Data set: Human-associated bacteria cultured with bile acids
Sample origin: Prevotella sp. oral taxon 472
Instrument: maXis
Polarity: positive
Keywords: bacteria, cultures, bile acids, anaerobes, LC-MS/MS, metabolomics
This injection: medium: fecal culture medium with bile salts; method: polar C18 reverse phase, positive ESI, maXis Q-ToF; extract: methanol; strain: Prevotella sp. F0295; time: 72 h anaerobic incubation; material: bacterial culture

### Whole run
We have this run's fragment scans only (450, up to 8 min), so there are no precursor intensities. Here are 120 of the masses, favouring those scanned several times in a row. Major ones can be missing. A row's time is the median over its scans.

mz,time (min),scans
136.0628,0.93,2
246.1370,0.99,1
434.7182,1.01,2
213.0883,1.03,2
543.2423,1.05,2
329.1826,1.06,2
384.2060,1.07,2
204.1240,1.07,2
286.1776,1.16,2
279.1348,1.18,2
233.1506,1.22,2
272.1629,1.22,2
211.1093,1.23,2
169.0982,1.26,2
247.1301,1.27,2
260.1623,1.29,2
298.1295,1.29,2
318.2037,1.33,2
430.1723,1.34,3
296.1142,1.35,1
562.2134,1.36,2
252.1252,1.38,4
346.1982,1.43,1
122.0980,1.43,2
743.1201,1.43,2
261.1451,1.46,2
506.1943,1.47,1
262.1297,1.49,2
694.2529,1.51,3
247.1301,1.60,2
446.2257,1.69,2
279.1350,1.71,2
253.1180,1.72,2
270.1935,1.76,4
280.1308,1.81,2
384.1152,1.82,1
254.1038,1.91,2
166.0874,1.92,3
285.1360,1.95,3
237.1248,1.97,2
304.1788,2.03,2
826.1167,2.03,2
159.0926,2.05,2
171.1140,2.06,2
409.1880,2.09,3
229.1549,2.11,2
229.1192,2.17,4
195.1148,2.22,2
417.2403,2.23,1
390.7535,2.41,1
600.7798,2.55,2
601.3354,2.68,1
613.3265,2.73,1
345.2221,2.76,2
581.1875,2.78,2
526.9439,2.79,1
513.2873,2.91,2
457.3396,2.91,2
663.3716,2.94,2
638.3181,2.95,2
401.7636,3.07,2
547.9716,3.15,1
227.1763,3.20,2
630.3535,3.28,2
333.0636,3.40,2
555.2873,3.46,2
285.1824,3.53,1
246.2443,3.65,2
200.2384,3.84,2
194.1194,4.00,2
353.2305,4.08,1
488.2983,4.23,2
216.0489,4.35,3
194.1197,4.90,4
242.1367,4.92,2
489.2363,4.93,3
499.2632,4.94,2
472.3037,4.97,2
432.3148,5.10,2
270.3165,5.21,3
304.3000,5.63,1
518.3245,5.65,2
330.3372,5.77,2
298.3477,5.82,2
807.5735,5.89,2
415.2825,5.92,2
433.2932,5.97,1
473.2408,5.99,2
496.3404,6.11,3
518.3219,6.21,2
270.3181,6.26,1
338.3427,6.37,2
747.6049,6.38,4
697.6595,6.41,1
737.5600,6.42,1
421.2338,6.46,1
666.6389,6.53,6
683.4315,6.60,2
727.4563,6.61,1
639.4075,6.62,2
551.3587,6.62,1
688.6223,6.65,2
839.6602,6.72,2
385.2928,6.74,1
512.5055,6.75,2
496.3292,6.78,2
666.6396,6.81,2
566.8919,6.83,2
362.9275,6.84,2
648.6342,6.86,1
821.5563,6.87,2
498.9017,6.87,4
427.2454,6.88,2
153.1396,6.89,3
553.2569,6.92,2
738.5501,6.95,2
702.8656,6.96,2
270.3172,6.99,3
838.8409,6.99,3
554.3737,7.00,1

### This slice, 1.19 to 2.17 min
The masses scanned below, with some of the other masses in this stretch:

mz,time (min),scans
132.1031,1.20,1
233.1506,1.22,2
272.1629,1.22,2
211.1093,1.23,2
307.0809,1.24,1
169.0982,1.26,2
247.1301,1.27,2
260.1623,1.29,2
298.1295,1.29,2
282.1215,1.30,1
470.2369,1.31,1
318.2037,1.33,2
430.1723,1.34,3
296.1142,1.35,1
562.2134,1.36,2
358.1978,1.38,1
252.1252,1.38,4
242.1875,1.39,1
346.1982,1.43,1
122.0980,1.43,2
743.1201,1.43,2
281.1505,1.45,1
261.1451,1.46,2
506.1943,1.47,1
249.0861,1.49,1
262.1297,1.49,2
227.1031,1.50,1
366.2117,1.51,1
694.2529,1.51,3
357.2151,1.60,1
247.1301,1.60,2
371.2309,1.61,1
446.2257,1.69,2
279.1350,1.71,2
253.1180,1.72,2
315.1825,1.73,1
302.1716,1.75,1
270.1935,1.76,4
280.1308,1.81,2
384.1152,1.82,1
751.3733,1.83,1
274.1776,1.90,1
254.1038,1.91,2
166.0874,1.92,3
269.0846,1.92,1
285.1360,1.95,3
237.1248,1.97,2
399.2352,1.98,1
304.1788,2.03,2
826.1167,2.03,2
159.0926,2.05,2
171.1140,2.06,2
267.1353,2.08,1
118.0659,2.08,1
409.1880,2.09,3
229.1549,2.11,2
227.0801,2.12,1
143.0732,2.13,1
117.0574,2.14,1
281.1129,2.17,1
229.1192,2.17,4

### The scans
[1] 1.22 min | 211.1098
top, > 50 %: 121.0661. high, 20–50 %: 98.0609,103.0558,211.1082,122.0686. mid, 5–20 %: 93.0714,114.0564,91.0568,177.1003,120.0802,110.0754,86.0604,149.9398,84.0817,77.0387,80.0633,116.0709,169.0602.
Ion formula probably C10H15N2O3+. A better scan would help confirm this.
Peak formulas, by exact mass: m/z 211.1082 precursor | m/z 169.0602 C7H9N2O3+ | m/z 121.0661 C8H9O+ | m/z 120.0802 C8H10N+ | m/z 116.0709 C5H10NO2+ | m/z 114.0564 C5H8NO2+ | m/z 103.0558 C8H7+ | m/z 98.0609 C5H8NO+ | m/z 93.0714 C7H9+ | m/z 86.0604 C4H8NO+ | m/z 84.0817 C5H10N+ | m/z 77.0387 C6H5+

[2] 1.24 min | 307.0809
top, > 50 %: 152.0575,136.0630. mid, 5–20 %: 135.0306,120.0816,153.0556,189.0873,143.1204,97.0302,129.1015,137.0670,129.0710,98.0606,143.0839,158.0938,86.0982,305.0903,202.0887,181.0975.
Low-mass fragments fit 129.0710 C10H9+, 120.0816 C8H10N+, 97.0302 C5H5O2+, 86.0982 C5H12N+.

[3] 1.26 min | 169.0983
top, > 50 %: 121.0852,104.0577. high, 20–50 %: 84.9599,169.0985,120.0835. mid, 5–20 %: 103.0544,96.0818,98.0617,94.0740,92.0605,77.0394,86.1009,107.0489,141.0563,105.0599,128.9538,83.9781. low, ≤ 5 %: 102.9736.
Ion formula probably C8H13N2O2+. Some main peaks are unassigned, so the spectrum may be mixed.

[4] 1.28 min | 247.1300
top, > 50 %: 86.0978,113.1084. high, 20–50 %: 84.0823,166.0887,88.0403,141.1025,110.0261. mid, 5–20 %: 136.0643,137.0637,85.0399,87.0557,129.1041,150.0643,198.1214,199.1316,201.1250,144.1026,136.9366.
Ion formula probably C10H19N2O5+. Likely class: Carboxylic acids and derivatives.
Possible structures for C10H18N2O5 [M+H]+ (probability): aspartylleucine, CC(C)CC(NC(=O)C(N)CC(=O)O)C(=O)O: 20% | Asp-Ile, CCC(C)C(NC(=O)C(N)CC(=O)O)C(=O)O: 4% | Leu-Asp, CC(C)CC(N)C(=O)NC(CC(=O)O)C(=O)O: 4% | other: 72%
Peak formulas, by exact mass: m/z 201.1250 C9H17N2O3+ | m/z 166.0887 C9H12NO2+ | m/z 144.1026 C7H14NO2+ | m/z 141.1025 C7H13N2O+ | m/z 129.1041 C6H13N2O+ | m/z 113.1084 C6H13N2+ | m/z 88.0403 C3H6NO2+ | m/z 87.0557 C3H7N2O+ | m/z 86.0978 C5H12N+ | m/z 85.0399 C3H5N2O+ | m/z 84.0823 C5H10N+

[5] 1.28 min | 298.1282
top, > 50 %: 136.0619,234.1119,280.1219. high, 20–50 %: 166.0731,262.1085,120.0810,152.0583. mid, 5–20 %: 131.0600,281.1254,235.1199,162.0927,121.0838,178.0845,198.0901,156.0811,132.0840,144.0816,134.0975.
C14H20NO6+; most likely C14H19NO6 as [M+H]+. No structure assigned.
Possible structures for C14H19NO6 [M+H]+ (probability): O=C(O)C(Cc1ccccc1)NCC1(O)OCC(O)C1O: 38% | O=CC(O)C(O)C(O)CNC(Cc1ccccc1)C(=O)O (in silico): 3% | other: 59%
Peak formulas, by exact mass: m/z 280.1219 C14H18NO5+ | m/z 262.1085 C14H16NO4+ | m/z 166.0731 C5H12NO5+ | m/z 162.0927 C10H12NO+ | m/z 156.0811 C11H10N+ | m/z 144.0816 C10H10N+ | m/z 136.0619 C4H10NO4+ | m/z 134.0975 C9H12N+ | m/z 120.0810 C8H10N+

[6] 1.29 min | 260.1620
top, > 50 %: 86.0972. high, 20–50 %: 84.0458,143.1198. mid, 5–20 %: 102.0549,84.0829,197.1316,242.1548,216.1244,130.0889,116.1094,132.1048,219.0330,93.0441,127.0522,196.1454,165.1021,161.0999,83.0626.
C11H22N3O4+; most likely C11H21N3O4 as [M+H]+. No structure assigned. Likely class: Carboxylic acids and derivatives.
Peak formulas, by exact mass: m/z 216.1244 C10H18NO4+ | m/z 196.1454 C10H18N3O+ | m/z 165.1021 C9H13N2O+ | m/z 143.1198 C7H15N2O+ | m/z 127.0522 C5H7N2O2+ | m/z 102.0549 C4H8NO2+ | m/z 93.0441 C5H5N2+ | m/z 86.0972 C5H12N+ | m/z 84.0458 C4H6NO+

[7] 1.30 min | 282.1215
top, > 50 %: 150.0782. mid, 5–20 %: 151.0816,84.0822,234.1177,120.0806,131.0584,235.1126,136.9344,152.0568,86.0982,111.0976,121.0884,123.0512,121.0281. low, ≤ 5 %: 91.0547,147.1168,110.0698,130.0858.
Ion formula probably C11H16N5O4+.
Peak formulas, by exact mass: m/z 152.0568 C5H6N5O+ | m/z 150.0782 C6H8N5+ | m/z 121.0281 C7H5O2+ | m/z 120.0806 C8H10N+ | m/z 91.0547 C7H7+ | m/z 86.0982 C5H12N+ | m/z 84.0822 C5H10N+

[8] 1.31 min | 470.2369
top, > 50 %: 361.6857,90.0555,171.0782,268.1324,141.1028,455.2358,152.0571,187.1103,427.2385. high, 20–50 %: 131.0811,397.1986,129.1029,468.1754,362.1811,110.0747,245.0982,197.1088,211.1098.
Low-mass fragments fit 131.0811 C5H11N2O2+, 90.0555 C3H8NO2+.

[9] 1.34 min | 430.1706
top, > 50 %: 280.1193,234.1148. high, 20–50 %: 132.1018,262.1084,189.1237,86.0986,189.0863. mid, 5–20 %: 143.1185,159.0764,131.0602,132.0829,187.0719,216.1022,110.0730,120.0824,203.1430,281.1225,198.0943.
C19H28NO10+; most likely C19H27NO10 as [M+H]+. No structure assigned. A better scan would help confirm this.
Peak formulas, by exact mass: m/z 280.1193 C14H18NO5+ | m/z 262.1084 C14H16NO4+ | m/z 234.1148 C13H16NO3+ | m/z 216.1022 C13H14NO2+ | m/z 203.1430 C14H19O+ | m/z 198.0943 C13H12NO+ | m/z 132.1018 C6H14NO2+ | m/z 132.0829 C9H10N+ | m/z 120.0824 C8H10N+

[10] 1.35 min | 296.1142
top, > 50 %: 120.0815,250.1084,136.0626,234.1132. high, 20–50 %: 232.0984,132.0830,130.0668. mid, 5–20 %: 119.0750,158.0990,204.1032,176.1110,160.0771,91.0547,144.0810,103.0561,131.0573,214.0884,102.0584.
C14H18NO6+; most likely C14H17NO6 as [M+H]+. No structure assigned. Likely class: Carboxylic acids and derivatives.
Possible structures for C14H17NO6 [M+H]+ (probability): 2-[[(1R)-1-carboxy-2-phenylethyl]amino]pentanedioic acid, O=C(O)CCC(NC(Cc1ccccc1)C(=O)O)C(=O)O: 19% | other: 81%
Peak formulas, by exact mass: m/z 250.1084 C13H16NO4+ | m/z 234.1132 C13H16NO3+ | m/z 232.0984 C13H14NO3+ | m/z 214.0884 C13H12NO2+ | m/z 204.1032 C12H14NO2+ | m/z 160.0771 C10H10NO+ | m/z 144.0810 C10H10N+ | m/z 136.0626 C4H10NO4+ | m/z 132.0830 C9H10N+ | m/z 130.0668 C9H8N+ | m/z 120.0815 C8H10N+ | m/z 103.0561 C8H7+ | m/z 91.0547 C7H7+

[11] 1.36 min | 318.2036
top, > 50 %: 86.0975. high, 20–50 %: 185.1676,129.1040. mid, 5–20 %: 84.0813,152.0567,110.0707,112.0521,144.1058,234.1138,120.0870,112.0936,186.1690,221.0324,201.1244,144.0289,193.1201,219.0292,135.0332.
C14H28N3O5+; most likely C14H27N3O5 as [M+H]+. No structure assigned. A better scan would help confirm this.
Possible structures for C14H27N3O5 [M+H]+ (probability): Leu-Val-Ser, CC(C)CC(N)C(=O)NC(C(=O)NC(CO)C(=O)O)C(C)C: 7% | Val-Leu-Ser, CC(C)CC(NC(=O)C(N)C(C)C)C(=O)NC(CO)C(=O)O: 7% | Val-Ile-Ser, CCC(C)C(NC(=O)C(N)C(C)C)C(=O)NC(CO)C(=O)O: 6% | Ile-Ser-Val, CCC(C)C(N)C(=O)NC(CO)C(=O)NC(C(=O)O)C(C)C: 5% | Ser-Ile-Val, CCC(C)C(NC(=O)C(N)CO)C(=O)NC(C(=O)O)C(C)C: 4% | other: 71%
Peak formulas, by exact mass: m/z 201.1244 C9H17N2O3+ | m/z 193.1201 C7H17N2O4+ | m/z 185.1676 C10H21N2O+ | m/z 152.0567 C4H10NO5+ | m/z 144.0289 C5H6NO4+ | m/z 129.1040 C6H13N2O+ | m/z 112.0521 C4H6N3O+ | m/z 110.0707 C5H8N3+ | m/z 86.0975 C5H12N+ | m/z 84.0813 C5H10N+

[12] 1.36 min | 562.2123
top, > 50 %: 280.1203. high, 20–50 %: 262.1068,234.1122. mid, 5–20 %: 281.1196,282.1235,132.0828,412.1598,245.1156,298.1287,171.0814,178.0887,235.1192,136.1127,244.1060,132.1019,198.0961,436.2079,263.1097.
Ion formula probably C24H36NO14+. A better scan would help confirm this.
Peak formulas, by exact mass: m/z 298.1287 C14H20NO6+ | m/z 281.1196 C18H17O3+ | m/z 280.1203 C14H18NO5+ | m/z 244.1060 C7H18NO8+ | m/z 235.1192 C10H19O6+ | m/z 234.1122 C13H16NO3+ | m/z 178.0887 C10H12NO2+ | m/z 171.0814 C12H11O+ | m/z 136.1127 C9H14N+ | m/z 132.1019 C6H14NO2+ | m/z 132.0828 C9H10N+

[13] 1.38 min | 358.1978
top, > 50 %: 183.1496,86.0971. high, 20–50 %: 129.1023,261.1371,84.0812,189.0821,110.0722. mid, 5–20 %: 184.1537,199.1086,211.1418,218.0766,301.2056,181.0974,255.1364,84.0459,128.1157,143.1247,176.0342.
Ion formula probably C16H28N3O6+.
Possible structures for C16H27N3O6 [M+H]+ (probability): Pro-Ile-Glu, CCC(C)C(NC(=O)C1CCCN1)C(=O)NC(CCC(=O)O)C(=O)O: 17% | other: 83%
Peak formulas, by exact mass: m/z 255.1364 C12H19N2O4+ | m/z 218.0766 C7H12N3O5+ | m/z 199.1086 C9H15N2O3+ | m/z 183.1496 C10H19N2O+ | m/z 181.0974 C9H13N2O2+ | m/z 176.0342 C9H6NO3+ | m/z 129.1023 C6H13N2O+ | m/z 110.0722 C5H8N3+ | m/z 86.0971 C5H12N+ | m/z 84.0812 C5H10N+ | m/z 84.0459 C4H6NO+

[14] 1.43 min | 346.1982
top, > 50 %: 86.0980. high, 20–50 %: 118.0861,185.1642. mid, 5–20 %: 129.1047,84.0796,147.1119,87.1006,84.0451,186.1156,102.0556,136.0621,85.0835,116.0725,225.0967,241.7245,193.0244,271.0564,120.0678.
Ion formula probably C20H28NO4+. A better scan would help confirm this. Some main peaks are unassigned, so the spectrum may be mixed.

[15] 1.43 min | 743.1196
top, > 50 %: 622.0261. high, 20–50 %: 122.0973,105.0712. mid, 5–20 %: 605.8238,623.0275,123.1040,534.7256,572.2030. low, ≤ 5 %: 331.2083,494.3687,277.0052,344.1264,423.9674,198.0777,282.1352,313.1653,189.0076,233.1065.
Low-mass fragments fit 122.0973 C8H12N+, 105.0712 C8H9+.

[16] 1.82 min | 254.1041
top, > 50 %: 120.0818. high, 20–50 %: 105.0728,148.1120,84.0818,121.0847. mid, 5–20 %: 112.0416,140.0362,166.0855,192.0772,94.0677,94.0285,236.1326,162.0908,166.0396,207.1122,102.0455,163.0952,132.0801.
Ion formula probably C12H16NO5+. A better scan would help confirm this.
Peak formulas, by exact mass: m/z 162.0908 C10H12NO+ | m/z 148.1120 C10H14N+ | m/z 140.0362 C6H6NO3+ | m/z 132.0801 C9H10N+ | m/z 120.0818 C8H10N+ | m/z 94.0285 C5H4NO+ | m/z 84.0818 C5H10N+

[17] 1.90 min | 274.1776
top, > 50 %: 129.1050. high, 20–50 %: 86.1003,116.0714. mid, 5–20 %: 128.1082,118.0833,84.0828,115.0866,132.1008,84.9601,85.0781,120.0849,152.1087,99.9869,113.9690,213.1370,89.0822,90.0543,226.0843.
Ion formula probably C12H24N3O4+. A better scan would help confirm this. Some main peaks are unassigned, so the spectrum may be mixed.

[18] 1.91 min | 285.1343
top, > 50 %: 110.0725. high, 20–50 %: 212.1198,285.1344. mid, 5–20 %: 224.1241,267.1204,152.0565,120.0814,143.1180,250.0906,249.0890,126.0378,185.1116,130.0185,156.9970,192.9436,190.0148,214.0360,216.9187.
C15H17N4O2+; most likely C15H16N4O2 as [M+H]+. No structure assigned. A better scan would help confirm this.
Possible structures (probability): CYCLO(-HIS-PHE), O=C1NC(Cc2cnc[nH]2)C(=O)NC1Cc1ccccc1 as [M+H]+: 14% | Histidinyl-Phenylalanine, NC(Cc1cnc[nH]1)C(=O)NC(Cc1ccccc1)C(=O)O as [M+H-H2O]+: 3% | other: 83%
Peak formulas, by exact mass: m/z 285.1344 precursor | m/z 212.1198 C13H14N3+ | m/z 120.0814 C8H10N+ | m/z 110.0725 C5H8N3+

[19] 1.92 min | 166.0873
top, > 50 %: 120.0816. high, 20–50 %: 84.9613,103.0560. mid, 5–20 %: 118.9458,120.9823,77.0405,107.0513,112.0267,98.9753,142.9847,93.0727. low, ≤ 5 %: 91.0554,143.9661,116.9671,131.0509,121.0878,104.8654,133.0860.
Likely Phenylalanine, NC(Cc1ccccc1)C(=O)O (C9H11NO2, [M+H]+). Likely class: Carboxylic acids and derivatives. A better scan would help confirm this.
Possible structures for C9H11NO2 [M+H]+ (probability): Phenylalanine, NC(Cc1ccccc1)C(=O)O: 83% | other: 17%
Peak formulas, by exact mass: m/z 131.0509 C9H7O+ | m/z 120.0816 C8H10N+ phenylalanine immonium | m/z 107.0513 C7H7O+ | m/z 103.0560 C8H7+ | m/z 91.0554 C7H7+ benzyl/tropylium | m/z 77.0405 C6H5+ phenyl

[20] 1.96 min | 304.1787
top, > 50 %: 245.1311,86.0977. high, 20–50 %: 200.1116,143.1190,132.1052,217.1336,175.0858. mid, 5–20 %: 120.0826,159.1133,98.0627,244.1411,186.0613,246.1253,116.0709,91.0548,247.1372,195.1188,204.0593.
Ion formula probably C15H22N5O2+.
Possible structures for C15H21N5O2 [M+H]+ (probability): N=C(N)NCCCC1NC(=O)C(Cc2ccccc2)NC1=O: 22% | other: 78%
Peak formulas, by exact mass: m/z 246.1253 C13H16N3O2+ | m/z 245.1311 C14H17N2O2+ | m/z 159.1133 C7H15N2O2+ | m/z 143.1190 C7H15N2O+ | m/z 120.0826 C8H10N+ | m/z 116.0709 C5H10NO2+ | m/z 91.0548 C7H7+ | m/z 86.0977 C5H12N+

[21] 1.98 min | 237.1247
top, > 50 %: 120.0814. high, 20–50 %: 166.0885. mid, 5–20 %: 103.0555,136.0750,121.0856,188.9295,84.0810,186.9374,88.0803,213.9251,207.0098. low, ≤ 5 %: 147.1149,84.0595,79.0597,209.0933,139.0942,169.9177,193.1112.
C12H17N2O3+; most likely C12H16N2O3 as [M+H]+. No structure assigned. Likely class: Carboxylic acids and derivatives.
Possible structures for C12H16N2O3 [M+H]+ (probability): beta-Ala-Phe, NCCC(=O)NC(Cc1ccccc1)C(=O)O: 22% | Ala-phe, CC(N)C(=O)NC(Cc1ccccc1)C(=O)O: 18% | [1-(ethylamino)-1-oxo-3-phenylpropan-2-yl]carbamic acid, CCNC(=O)C(Cc1ccccc1)NC(=O)O: 4% | 2-(ethylcarbamoylamino)-3-phenylpropanoic acid, CCNC(=O)NC(Cc1ccccc1)C(=O)O: 3% | other: 53%
Peak formulas, by exact mass: m/z 209.0933 C10H13N2O3+ | m/z 166.0885 C9H12NO2+ | m/z 136.0750 C8H10NO+ | m/z 120.0814 C8H10N+ | m/z 103.0555 C8H7+ | m/z 84.0810 C5H10N+

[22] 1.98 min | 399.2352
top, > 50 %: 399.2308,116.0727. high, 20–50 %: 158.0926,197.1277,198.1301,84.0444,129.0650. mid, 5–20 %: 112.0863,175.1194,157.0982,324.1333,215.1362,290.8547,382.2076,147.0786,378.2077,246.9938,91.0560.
Mass differences fit NH3 to 382.2076. Low-mass fragments fit 116.0727 C5H10NO2+.

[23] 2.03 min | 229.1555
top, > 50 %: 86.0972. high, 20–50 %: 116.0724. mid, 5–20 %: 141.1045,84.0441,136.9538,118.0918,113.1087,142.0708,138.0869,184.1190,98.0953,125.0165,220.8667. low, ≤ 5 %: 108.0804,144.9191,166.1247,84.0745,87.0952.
Ion formula probably C11H21N2O3+. Likely class: Carboxylic acids and derivatives.
Peak formulas, by exact mass: m/z 166.1247 C10H16NO+ | m/z 141.1045 C7H13N2O+ | m/z 116.0724 C5H10NO2+ | m/z 113.1087 C6H13N2+ | m/z 108.0804 C7H10N+ | m/z 86.0972 C5H12N+ | m/z 84.0441 C4H6NO+

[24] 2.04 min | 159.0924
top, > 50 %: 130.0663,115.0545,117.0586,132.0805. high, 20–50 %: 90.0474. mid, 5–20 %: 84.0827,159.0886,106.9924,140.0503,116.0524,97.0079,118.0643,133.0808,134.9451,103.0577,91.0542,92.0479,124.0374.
C10H11N2+; most likely C10H10N2 as [M+H]+. No structure assigned. Likely class: Indoles and derivatives.
Possible structures for C10H10N2 [M+H]+ (probability): 1,2,3,4-tetrahydropyrrolo[2,3-b]indole, c1ccc2c3c([nH]c2c1)NCC3: 39% | 3-(aziridin-2-yl)-1H-indole, c1ccc2c(C3CN3)c[nH]c2c1: 10% | 2-(1H-indol-3-yl)ethanimine, N=CCc1c[nH]c2ccccc12: 6% | other: 45%
Peak formulas, by exact mass: m/z 132.0805 C9H10N+ | m/z 130.0663 C9H8N+ | m/z 115.0545 C9H7+ | m/z 91.0542 C7H7+

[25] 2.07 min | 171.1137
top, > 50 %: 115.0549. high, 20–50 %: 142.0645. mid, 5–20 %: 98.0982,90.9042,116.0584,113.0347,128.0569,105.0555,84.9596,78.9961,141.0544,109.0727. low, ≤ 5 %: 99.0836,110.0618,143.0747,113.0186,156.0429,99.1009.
Ion formula probably C8H15N2O2+. Some main peaks are unassigned, so the spectrum may be mixed.

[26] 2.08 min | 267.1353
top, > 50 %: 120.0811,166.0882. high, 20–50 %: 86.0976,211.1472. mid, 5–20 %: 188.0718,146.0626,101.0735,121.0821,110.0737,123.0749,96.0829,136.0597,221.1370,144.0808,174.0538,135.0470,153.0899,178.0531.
C13H19N2O4+; most likely C13H18N2O4 as [M+H]+. No structure assigned. Likely class: Carboxylic acids and derivatives. A better scan would help confirm this.
Peak formulas, by exact mass: m/z 211.1472 C11H19N2O2+ | m/z 188.0718 C11H10NO2+ | m/z 166.0882 C9H12NO2+ | m/z 144.0808 C10H10N+ | m/z 136.0597 C4H10NO4+ | m/z 120.0811 C8H10N+ | m/z 86.0976 C5H12N+

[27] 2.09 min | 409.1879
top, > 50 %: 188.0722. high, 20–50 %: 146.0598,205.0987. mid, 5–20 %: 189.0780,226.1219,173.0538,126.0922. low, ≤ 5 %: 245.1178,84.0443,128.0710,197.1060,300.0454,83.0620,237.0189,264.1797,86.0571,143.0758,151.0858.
C22H25N4O4+; most likely C22H24N4O4 as [M+H]+. No structure assigned.
Peak formulas, by exact mass: m/z 245.1178 C15H17O3+ | m/z 205.0987 C11H13N2O2+ | m/z 188.0722 C11H10NO2+ | m/z 146.0598 C9H8NO+ | m/z 128.0710 C6H10NO2+ | m/z 126.0922 C7H12NO+ | m/z 84.0443 C4H6NO+ | m/z 83.0620 C4H7N2+

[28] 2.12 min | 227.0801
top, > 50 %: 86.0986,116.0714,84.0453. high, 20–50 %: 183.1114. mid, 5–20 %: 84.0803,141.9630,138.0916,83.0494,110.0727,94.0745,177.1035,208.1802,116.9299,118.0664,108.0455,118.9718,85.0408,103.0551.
Ion formula probably C11H12N2NaO2+. Another ion of the same compound would help confirm this.
Peak formulas, by exact mass: m/z 118.0664 C8H8N+ | m/z 116.0714 C5H10NO2+ | m/z 108.0455 C6H6NO+ | m/z 103.0551 C8H7+ | m/z 85.0408 C3H5N2O+ | m/z 84.0803 C5H10N+ | m/z 84.0453 C4H6NO+ | m/z 83.0494 C5H7O+

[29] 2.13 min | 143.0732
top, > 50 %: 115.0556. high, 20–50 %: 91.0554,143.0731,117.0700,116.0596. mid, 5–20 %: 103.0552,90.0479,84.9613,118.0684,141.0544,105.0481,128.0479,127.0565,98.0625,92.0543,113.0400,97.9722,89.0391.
Low-mass fragments fit 115.0556 C9H7+, 113.0400 C9H5+, 103.0552 C8H7+, 91.0554 C7H7+, 89.0391 C7H5+. Commonly read as 91.0554 (benzyl or tropylium), though other structures fit.

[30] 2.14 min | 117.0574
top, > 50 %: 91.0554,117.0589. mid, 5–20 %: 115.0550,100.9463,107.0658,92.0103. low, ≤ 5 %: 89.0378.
Not annotated.

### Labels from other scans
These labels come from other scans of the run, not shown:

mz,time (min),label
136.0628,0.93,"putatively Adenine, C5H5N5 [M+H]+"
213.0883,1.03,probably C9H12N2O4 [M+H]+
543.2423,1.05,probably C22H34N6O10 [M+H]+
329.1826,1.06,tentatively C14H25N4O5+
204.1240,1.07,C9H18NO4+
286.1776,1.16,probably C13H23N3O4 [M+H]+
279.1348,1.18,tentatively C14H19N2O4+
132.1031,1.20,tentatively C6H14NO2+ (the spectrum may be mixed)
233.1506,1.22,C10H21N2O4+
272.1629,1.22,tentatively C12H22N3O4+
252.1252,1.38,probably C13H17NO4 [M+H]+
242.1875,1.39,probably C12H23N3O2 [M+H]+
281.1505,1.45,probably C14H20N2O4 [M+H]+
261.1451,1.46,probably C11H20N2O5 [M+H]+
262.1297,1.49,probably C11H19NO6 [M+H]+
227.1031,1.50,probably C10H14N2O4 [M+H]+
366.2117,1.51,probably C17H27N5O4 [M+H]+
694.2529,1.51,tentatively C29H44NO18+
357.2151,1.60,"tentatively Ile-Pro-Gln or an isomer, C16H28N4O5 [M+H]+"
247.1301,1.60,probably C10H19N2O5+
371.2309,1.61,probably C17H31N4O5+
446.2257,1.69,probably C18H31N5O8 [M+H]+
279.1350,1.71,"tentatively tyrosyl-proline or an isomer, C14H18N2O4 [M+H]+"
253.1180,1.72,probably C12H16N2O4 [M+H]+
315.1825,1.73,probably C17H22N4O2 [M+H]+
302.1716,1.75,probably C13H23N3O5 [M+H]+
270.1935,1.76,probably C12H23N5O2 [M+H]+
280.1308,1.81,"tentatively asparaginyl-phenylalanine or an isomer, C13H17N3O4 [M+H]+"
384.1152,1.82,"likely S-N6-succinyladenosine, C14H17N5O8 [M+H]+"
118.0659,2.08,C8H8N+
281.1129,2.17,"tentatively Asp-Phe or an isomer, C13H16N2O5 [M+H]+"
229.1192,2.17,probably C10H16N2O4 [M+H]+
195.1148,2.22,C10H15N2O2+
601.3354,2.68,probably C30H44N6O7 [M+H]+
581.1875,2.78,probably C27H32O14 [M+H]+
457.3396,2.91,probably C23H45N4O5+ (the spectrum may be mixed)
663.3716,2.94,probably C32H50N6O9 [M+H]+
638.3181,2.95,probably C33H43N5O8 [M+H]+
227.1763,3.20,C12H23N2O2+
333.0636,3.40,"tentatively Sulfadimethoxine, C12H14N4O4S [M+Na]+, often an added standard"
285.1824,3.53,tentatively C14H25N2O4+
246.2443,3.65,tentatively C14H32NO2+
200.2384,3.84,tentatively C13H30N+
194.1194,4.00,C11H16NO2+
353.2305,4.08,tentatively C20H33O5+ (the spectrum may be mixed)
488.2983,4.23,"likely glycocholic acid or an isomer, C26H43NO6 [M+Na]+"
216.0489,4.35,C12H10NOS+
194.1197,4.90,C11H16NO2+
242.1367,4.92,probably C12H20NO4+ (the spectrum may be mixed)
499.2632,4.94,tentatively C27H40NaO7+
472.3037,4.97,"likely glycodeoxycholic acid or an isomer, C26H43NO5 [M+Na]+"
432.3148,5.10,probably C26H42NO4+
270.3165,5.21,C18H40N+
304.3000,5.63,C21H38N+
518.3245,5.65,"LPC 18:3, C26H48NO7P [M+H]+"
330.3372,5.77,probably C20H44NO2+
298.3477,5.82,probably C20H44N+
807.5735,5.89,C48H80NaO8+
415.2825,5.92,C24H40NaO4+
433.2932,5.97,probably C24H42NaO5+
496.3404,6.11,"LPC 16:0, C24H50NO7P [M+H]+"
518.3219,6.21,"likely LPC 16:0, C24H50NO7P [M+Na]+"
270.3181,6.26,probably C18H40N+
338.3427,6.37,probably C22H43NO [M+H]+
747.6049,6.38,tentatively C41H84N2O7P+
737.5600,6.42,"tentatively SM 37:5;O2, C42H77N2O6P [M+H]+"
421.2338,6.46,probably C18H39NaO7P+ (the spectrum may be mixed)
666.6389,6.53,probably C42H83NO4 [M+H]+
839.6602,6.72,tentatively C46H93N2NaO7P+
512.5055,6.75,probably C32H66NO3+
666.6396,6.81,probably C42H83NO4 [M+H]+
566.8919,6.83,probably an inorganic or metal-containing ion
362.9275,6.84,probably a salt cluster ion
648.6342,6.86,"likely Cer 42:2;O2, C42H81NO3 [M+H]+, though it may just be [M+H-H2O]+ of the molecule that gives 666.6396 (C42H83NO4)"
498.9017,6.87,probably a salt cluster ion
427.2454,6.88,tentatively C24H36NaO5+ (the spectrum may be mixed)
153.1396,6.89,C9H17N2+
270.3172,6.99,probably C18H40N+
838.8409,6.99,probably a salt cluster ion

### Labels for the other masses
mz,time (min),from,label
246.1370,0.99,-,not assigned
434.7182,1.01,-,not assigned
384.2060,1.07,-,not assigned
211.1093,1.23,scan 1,tentatively C10H15N2O3+
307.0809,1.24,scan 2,not assigned
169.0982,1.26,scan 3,tentatively C8H13N2O2+ (the spectrum may be mixed)
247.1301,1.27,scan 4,tentatively C10H19N2O5+
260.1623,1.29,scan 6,probably C11H21N3O4 [M+H]+
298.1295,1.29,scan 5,probably C14H19NO6 [M+H]+
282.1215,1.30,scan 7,tentatively C11H16N5O4+
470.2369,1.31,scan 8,not assigned
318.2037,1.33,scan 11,probably C14H27N3O5 [M+H]+
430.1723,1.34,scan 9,probably C19H27NO10 [M+H]+
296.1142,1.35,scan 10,probably C14H17NO6 [M+H]+
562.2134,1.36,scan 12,tentatively C24H36NO14+
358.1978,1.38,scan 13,tentatively C16H28N3O6+
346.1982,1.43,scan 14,tentatively C20H28NO4+ (the spectrum may be mixed)
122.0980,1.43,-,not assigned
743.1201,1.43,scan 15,not assigned
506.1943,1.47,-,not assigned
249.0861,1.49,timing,probably [M+Na]+ of the molecule that gives 227.1031 (C10H14N2O4)
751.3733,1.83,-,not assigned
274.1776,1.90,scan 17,tentatively C12H24N3O4+ (the spectrum may be mixed)
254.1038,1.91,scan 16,tentatively C12H16NO5+
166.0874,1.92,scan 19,"likely Phenylalanine, C9H11NO2 [M+H]+"
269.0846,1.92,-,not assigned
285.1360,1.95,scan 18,probably C15H16N4O2 [M+H]+
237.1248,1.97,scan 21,probably C12H16N2O3 [M+H]+
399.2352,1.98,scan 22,not assigned
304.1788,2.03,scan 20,tentatively C15H22N5O2+
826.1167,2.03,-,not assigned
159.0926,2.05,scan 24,probably C10H10N2 [M+H]+
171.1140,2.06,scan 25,tentatively C8H15N2O2+ (the spectrum may be mixed)
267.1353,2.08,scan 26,probably C13H18N2O4 [M+H]+
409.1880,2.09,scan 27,probably C22H24N4O4 [M+H]+
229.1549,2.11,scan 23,tentatively C11H21N2O3+
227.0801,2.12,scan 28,tentatively C11H12N2NaO2+
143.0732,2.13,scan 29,not assigned
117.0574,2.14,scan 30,not assigned
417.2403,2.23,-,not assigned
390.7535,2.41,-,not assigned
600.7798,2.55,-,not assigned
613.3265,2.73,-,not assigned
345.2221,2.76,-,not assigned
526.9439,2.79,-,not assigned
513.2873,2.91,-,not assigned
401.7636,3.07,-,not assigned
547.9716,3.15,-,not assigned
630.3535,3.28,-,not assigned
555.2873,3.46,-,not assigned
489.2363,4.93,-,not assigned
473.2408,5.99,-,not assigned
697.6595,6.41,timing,probably [2M+Na]+ of the molecule that gives 338.3427 (C22H43NO)
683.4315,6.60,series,"probably a PEG-type polymer or detergent, one of a series with steps of C2H4O"
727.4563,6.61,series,"probably a PEG-type polymer or detergent, one of a series with steps of C2H4O"
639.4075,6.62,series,"probably a PEG-type polymer or detergent, one of a series with steps of C2H4O"
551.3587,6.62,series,"probably a PEG-type polymer or detergent, one of a series with steps of C2H4O"
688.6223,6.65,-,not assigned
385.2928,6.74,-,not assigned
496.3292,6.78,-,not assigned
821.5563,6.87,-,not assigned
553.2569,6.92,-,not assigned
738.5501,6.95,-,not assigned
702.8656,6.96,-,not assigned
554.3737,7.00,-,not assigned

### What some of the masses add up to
- At 1.50 min, 2 masses probably come from one molecule, C10H14N2O4: 227.1031 [M+H]+ and 249.0861 [M+Na]+.
- At 6.37 min, 2 masses probably come from one molecule, C22H43NO: 338.3427 [M+H]+ and 697.6595 [2M+Na]+.